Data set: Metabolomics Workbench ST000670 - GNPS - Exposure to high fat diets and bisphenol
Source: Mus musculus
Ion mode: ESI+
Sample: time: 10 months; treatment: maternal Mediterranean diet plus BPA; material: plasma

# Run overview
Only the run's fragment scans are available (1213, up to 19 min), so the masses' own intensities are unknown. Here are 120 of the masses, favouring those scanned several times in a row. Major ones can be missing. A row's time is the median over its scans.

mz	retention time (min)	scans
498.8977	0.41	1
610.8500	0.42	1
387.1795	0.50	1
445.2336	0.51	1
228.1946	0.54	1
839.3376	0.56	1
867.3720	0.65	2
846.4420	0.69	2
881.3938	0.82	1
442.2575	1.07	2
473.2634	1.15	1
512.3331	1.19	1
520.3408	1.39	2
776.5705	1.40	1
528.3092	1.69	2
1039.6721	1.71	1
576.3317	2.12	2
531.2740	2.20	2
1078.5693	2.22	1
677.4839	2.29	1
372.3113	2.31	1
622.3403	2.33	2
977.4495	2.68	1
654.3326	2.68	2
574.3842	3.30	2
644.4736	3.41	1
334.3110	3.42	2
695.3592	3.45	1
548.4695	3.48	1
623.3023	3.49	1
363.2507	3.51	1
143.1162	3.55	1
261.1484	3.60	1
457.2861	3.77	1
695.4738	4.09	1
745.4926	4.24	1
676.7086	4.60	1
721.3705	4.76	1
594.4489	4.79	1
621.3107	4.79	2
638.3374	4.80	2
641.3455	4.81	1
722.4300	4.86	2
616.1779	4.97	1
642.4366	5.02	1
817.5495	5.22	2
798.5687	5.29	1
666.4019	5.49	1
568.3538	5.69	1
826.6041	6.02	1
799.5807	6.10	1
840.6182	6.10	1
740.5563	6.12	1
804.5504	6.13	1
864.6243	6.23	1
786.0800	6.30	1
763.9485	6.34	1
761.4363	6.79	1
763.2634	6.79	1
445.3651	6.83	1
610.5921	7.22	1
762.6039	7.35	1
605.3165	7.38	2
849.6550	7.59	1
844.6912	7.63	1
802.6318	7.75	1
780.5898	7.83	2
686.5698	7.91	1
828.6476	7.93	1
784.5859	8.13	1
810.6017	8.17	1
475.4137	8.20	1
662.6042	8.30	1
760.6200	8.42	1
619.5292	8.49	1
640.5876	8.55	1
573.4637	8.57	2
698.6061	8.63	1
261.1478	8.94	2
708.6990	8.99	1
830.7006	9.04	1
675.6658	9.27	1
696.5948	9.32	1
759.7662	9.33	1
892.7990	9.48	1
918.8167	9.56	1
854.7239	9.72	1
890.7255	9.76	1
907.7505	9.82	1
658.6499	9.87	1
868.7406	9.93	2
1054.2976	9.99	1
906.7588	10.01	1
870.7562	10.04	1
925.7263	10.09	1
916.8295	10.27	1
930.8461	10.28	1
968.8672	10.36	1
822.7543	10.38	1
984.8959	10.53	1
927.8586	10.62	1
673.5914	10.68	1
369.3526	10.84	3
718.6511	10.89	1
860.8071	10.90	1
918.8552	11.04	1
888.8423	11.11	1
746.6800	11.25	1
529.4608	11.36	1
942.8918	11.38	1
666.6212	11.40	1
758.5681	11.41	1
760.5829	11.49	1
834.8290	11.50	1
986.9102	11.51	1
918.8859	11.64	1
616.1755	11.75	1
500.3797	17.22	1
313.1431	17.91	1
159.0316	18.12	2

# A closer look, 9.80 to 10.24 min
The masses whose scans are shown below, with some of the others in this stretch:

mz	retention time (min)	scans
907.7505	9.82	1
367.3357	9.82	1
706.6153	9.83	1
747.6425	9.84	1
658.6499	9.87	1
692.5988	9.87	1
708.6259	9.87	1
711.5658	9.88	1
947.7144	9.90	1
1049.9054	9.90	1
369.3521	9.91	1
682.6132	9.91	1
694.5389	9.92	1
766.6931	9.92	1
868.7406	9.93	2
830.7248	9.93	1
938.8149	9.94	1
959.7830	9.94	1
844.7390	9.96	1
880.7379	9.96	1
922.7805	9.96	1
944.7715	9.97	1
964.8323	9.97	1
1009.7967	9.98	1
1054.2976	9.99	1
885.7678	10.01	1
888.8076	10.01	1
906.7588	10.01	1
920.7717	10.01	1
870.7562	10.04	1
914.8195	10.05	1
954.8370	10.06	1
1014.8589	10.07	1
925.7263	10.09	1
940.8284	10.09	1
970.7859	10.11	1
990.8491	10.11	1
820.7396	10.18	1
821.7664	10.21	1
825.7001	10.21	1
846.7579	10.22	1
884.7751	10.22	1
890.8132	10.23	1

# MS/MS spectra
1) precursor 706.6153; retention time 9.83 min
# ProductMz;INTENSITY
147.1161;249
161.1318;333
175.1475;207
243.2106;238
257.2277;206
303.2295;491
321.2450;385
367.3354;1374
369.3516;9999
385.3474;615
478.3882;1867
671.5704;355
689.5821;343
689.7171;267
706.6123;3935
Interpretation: [M+NH4]+ of CE 20:4;O, C47H76O3.
Assigned peaks:
- 706.6123 C47H80NO3+ precursor
- 385.3474 C27H45O+
- 369.3516 C27H45+
- 367.3354 C27H43+
- 303.2295 C20H31O2+

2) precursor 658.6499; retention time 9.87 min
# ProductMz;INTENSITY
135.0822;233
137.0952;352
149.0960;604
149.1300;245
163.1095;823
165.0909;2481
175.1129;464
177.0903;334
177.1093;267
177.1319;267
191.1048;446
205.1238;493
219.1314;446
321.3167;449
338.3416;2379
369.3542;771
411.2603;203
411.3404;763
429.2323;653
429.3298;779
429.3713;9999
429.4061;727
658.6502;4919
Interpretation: Formula candidates: C44H84NO2+, score 0.67. If C44H84NO2+: fragment formulas: 429.4061 C30H53O+, 338.3416 C22H44NO+, 321.3167 C22H41O+, 205.1238 C13H17O2+, 175.1129 C12H15O+, 165.0909 C10H13O2+, 149.0960 C10H13O+. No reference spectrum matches.

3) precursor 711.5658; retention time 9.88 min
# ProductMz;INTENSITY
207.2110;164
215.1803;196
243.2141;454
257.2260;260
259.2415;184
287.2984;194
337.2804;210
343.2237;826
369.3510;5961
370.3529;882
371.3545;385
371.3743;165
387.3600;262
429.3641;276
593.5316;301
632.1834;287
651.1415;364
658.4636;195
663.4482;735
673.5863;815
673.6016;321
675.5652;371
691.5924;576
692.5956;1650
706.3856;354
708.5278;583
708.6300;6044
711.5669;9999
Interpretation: Comes out with scan 1, and the two masses fit one molecule, C47H76O3, as [M+NH4]+ there and [M+Na]+ here. So this ion is probably C47H76NaO3+.

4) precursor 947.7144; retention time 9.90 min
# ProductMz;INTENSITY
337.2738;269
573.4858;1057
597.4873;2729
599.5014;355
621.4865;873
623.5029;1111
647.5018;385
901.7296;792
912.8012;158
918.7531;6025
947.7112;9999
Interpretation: Ion formula probably C61H96NaO6+. This ion alone may not settle the call.

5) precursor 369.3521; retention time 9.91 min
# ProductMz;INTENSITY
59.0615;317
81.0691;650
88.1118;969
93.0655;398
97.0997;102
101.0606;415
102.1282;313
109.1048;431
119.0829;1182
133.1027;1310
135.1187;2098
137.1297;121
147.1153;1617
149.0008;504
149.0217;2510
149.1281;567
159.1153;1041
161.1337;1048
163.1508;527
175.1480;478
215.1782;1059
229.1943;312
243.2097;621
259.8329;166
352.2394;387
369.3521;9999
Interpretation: The ion is C27H45+. Possibly formed in the source.

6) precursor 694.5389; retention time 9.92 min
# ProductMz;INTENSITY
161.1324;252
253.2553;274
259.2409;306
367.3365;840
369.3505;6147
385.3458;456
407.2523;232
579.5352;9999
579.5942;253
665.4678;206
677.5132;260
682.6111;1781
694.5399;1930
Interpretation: The ion is C37H77NO8P+. A better scan would help confirm this.

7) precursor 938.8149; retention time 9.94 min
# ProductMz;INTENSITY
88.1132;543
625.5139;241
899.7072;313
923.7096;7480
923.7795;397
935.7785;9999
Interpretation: Ion formula probably C60H108NO6+. A better scan would help confirm this. Some main peaks are unassigned, so the spectrum may be mixed.

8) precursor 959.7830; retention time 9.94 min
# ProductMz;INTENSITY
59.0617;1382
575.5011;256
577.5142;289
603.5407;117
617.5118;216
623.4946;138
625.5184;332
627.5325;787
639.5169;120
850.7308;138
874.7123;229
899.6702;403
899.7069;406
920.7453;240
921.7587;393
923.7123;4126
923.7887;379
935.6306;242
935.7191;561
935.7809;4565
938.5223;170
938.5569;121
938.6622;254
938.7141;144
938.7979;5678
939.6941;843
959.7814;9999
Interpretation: Ion formula probably C61H103N2O6+. This ion alone may not settle the call.

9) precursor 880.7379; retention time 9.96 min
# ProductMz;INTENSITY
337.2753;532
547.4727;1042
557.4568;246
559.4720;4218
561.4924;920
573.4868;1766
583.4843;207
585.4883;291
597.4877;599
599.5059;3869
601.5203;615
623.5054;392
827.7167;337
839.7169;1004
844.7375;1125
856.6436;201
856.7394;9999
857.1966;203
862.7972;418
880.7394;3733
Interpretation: The ion is C56H98NO6+. Likely class: Glycerolipids.
Assigned peaks:
- 880.7394 C56H98NO6+ precursor
- 839.7169 C54H95O6+
- 601.5203 C39H69O4+
- 599.5059 C39H67O4+
- 597.4877 C39H65O4+
- 573.4868 C37H65O4+
- 559.4720 C36H63O4+
- 547.4727 C35H63O4+
- 337.2753 C21H37O3+

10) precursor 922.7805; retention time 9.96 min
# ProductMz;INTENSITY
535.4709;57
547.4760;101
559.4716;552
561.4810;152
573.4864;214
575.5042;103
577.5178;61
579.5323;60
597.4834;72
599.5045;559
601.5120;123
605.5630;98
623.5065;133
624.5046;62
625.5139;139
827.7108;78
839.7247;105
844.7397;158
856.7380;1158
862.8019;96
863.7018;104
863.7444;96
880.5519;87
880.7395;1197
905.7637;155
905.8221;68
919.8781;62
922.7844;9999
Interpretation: Ion formula probably C59H104NO6+. A better scan would help confirm this.
Assigned peaks:
- 922.7844 C59H104NO6+ precursor
- 905.7637 C59H101O6+
- 880.7395 C56H98NO6+
- 863.7444 C57H99O5+
- 856.7380 C54H98NO6+
- 844.7397 C53H98NO6+
- 839.7247 C58H95O3+
- 827.7108 C53H95O6+
- 625.5139 C41H69O4+
- 623.5065 C41H67O4+
- 605.5630 C43H73O+
- 599.5045 C39H67O4+
- 597.4834 C39H65O4+
- 579.5323 C37H71O4+
- 577.5178 C37H69O4+
- 575.5042 C37H67O4+
- 573.4864 C37H65O4+
- 559.4716 C36H63O4+
- 535.4709 C34H63O4+

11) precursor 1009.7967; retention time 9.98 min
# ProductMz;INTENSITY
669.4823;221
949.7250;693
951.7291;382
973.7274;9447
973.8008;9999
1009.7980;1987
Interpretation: Ion formula probably C65H105N2O6+. This ion alone may not settle the call.

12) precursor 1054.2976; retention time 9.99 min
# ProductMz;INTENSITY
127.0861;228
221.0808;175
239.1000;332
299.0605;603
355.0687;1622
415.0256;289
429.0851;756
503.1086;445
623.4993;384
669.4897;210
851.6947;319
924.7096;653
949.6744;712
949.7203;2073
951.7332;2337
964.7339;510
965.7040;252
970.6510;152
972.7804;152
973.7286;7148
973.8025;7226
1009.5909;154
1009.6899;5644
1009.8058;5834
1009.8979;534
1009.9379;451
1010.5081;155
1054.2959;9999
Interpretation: Reads as siloxane background ion. A better scan would help confirm this.

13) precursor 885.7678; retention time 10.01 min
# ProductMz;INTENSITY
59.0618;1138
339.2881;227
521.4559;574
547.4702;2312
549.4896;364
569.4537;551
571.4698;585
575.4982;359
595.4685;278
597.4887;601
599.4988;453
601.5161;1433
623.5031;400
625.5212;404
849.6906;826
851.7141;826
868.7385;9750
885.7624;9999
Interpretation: Ion formula probably C55H101N2O6+.
Assigned peaks:
- 885.7624 C55H101N2O6+ precursor
- 868.7385 C55H98NO6+
- 625.5212 C41H69O4+
- 623.5031 C36H67N2O6+
- 597.4887 C39H65O4+

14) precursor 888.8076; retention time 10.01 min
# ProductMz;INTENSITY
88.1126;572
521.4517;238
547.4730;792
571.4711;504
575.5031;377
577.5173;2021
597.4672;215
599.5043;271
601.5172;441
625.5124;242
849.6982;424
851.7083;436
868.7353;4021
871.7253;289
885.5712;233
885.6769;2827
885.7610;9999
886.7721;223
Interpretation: The ion is C56H106NO6+. Some main peaks are unassigned, so the spectrum may be mixed.

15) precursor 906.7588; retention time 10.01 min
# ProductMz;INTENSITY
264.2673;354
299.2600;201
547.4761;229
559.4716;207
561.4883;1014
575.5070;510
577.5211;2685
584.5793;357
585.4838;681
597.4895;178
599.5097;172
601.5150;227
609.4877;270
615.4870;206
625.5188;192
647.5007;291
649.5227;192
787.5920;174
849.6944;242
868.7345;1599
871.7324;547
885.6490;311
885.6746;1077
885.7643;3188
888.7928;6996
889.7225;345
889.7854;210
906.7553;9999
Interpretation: Ion formula probably C58H100NO6+. A better scan would help confirm this.

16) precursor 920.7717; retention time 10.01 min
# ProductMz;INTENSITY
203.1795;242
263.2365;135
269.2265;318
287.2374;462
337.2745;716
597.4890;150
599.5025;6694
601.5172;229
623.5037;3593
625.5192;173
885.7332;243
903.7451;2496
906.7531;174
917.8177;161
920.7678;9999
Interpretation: Lipid: TG 56:8 (C59H98O6, [M+NH4]+).
Assigned peaks:
- 920.7678 C59H102NO6+ precursor
- 903.7451 C59H99O6+
- 623.5037 C41H67O4+
- 599.5025 C39H67O4+
- 337.2745 C21H37O3+
- 287.2374 C20H31O+
- 269.2265 C20H29+

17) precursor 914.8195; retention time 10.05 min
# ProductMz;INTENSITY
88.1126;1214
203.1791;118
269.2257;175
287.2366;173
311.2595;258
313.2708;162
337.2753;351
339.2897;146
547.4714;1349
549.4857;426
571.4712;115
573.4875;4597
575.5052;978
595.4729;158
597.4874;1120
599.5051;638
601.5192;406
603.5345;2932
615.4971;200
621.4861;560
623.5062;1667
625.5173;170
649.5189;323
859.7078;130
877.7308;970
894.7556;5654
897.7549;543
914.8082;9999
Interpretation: Ion formula probably C58H108NO6+.
Assigned peaks:
- 914.8082 C58H108NO6+ precursor
- 603.5345 C39H71O4+
- 601.5192 C39H69O4+
- 599.5051 C39H67O4+
- 575.5052 C37H67O4+
- 573.4875 C37H65O4+
- 549.4857 C35H65O4+
- 547.4714 C35H63O4+
- 337.2753 C21H37O3+
- 311.2595 C19H35O3+

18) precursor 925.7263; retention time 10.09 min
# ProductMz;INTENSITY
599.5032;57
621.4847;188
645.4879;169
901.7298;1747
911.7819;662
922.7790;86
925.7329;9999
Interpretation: Appears at about the same time as scan 16, and together they fit one molecule, C59H98O6, as [M+NH4]+ there and [M+Na]+ here. That would make the ion C59H98NaO6+.

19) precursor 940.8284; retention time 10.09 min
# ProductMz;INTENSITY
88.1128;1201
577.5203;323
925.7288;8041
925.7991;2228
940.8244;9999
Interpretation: Ion formula probably C60H110NO6+. A better scan would help confirm this.

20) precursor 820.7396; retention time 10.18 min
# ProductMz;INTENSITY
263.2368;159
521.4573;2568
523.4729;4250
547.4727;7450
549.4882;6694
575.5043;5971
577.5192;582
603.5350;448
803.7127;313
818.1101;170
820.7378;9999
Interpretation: Level 3: TG 48:2 | C51H94O6 | [M+NH4]+. Sum composition; the individual chains are not resolved.
Assigned peaks:
- 820.7378 C51H98NO6+ precursor
- 803.7127 C51H95O6+
- 603.5350 C39H71O4+
- 577.5192 C37H69O4+
- 575.5043 C37H67O4+
- 549.4882 C35H65O4+
- 547.4727 C35H63O4+
- 523.4729 C33H63O4+
- 521.4573 C33H61O4+

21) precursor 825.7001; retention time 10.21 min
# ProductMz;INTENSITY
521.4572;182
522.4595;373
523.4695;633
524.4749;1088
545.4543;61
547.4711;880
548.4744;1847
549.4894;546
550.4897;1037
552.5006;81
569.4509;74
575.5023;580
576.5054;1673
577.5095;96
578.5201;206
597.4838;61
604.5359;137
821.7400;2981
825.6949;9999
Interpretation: Appears at about the same time as scan 20, and together they fit one molecule, C51H94O6, as [M+NH4]+ there and [M+Na]+ here. So this ion is probably C51H94NaO6+.
Assigned peaks:
- 825.6949 C51H94NaO6+ precursor
- 549.4894 C35H65O4+

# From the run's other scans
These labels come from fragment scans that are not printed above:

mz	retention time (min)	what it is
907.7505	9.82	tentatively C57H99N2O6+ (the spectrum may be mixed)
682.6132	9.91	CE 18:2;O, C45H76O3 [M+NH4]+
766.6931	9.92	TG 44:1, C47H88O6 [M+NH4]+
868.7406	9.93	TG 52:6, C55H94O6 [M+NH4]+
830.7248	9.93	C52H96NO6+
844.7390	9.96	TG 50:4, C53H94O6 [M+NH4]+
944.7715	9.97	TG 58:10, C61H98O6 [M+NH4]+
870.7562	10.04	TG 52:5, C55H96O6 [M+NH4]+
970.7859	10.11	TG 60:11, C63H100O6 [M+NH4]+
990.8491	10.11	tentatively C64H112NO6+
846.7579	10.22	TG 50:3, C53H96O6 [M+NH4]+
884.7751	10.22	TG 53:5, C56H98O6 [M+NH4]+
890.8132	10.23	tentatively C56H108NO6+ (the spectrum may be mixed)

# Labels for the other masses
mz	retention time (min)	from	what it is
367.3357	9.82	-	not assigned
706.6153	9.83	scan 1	CE 20:4;O, C47H76O3 [M+NH4]+
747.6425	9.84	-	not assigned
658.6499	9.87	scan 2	not assigned
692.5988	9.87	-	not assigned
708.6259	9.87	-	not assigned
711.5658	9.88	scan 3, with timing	probably [M+Na]+ of the molecule that gives 706.6153 (CE 20:4;O)
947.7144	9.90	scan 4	tentatively C61H96NaO6+
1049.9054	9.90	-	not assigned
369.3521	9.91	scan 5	probably C27H45+
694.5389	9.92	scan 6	probably C37H77NO8P+
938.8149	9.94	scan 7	tentatively C60H108NO6+ (the spectrum may be mixed)
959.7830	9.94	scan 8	tentatively C61H103N2O6+
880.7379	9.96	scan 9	C56H98NO6+
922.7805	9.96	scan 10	tentatively C59H104NO6+
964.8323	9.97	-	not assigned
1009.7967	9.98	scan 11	tentatively C65H105N2O6+
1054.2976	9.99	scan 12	probably a siloxane background ion
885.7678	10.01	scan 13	tentatively C55H101N2O6+
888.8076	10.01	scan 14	probably C56H106NO6+ (the spectrum may be mixed)
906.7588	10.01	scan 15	tentatively C58H100NO6+
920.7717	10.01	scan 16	TG 56:8, C59H98O6 [M+NH4]+
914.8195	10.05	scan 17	tentatively C58H108NO6+
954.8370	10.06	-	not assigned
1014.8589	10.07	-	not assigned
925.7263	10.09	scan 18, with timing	probably [M+Na]+ of the molecule that gives 920.7717 (TG 56:8)
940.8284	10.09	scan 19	tentatively C60H110NO6+
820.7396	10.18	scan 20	TG 48:2, C51H94O6 [M+NH4]+
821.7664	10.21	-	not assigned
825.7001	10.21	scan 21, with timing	probably [M+Na]+ of the molecule that gives 820.7396 (TG 48:2)

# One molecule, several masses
- At 9.83 min, 2 masses probably come from one molecule, CE 20:4;O (C47H76O3): 706.6153 [M+NH4]+ and 711.5658 [M+Na]+.
- At 10.01 min, 2 masses probably come from one molecule, TG 56:8 (C59H98O6): 920.7717 [M+NH4]+ and 925.7263 [M+Na]+.
- At 10.18 min, 2 masses probably come from one molecule, TG 48:2 (C51H94O6): 820.7396 [M+NH4]+ and 825.7001 [M+Na]+.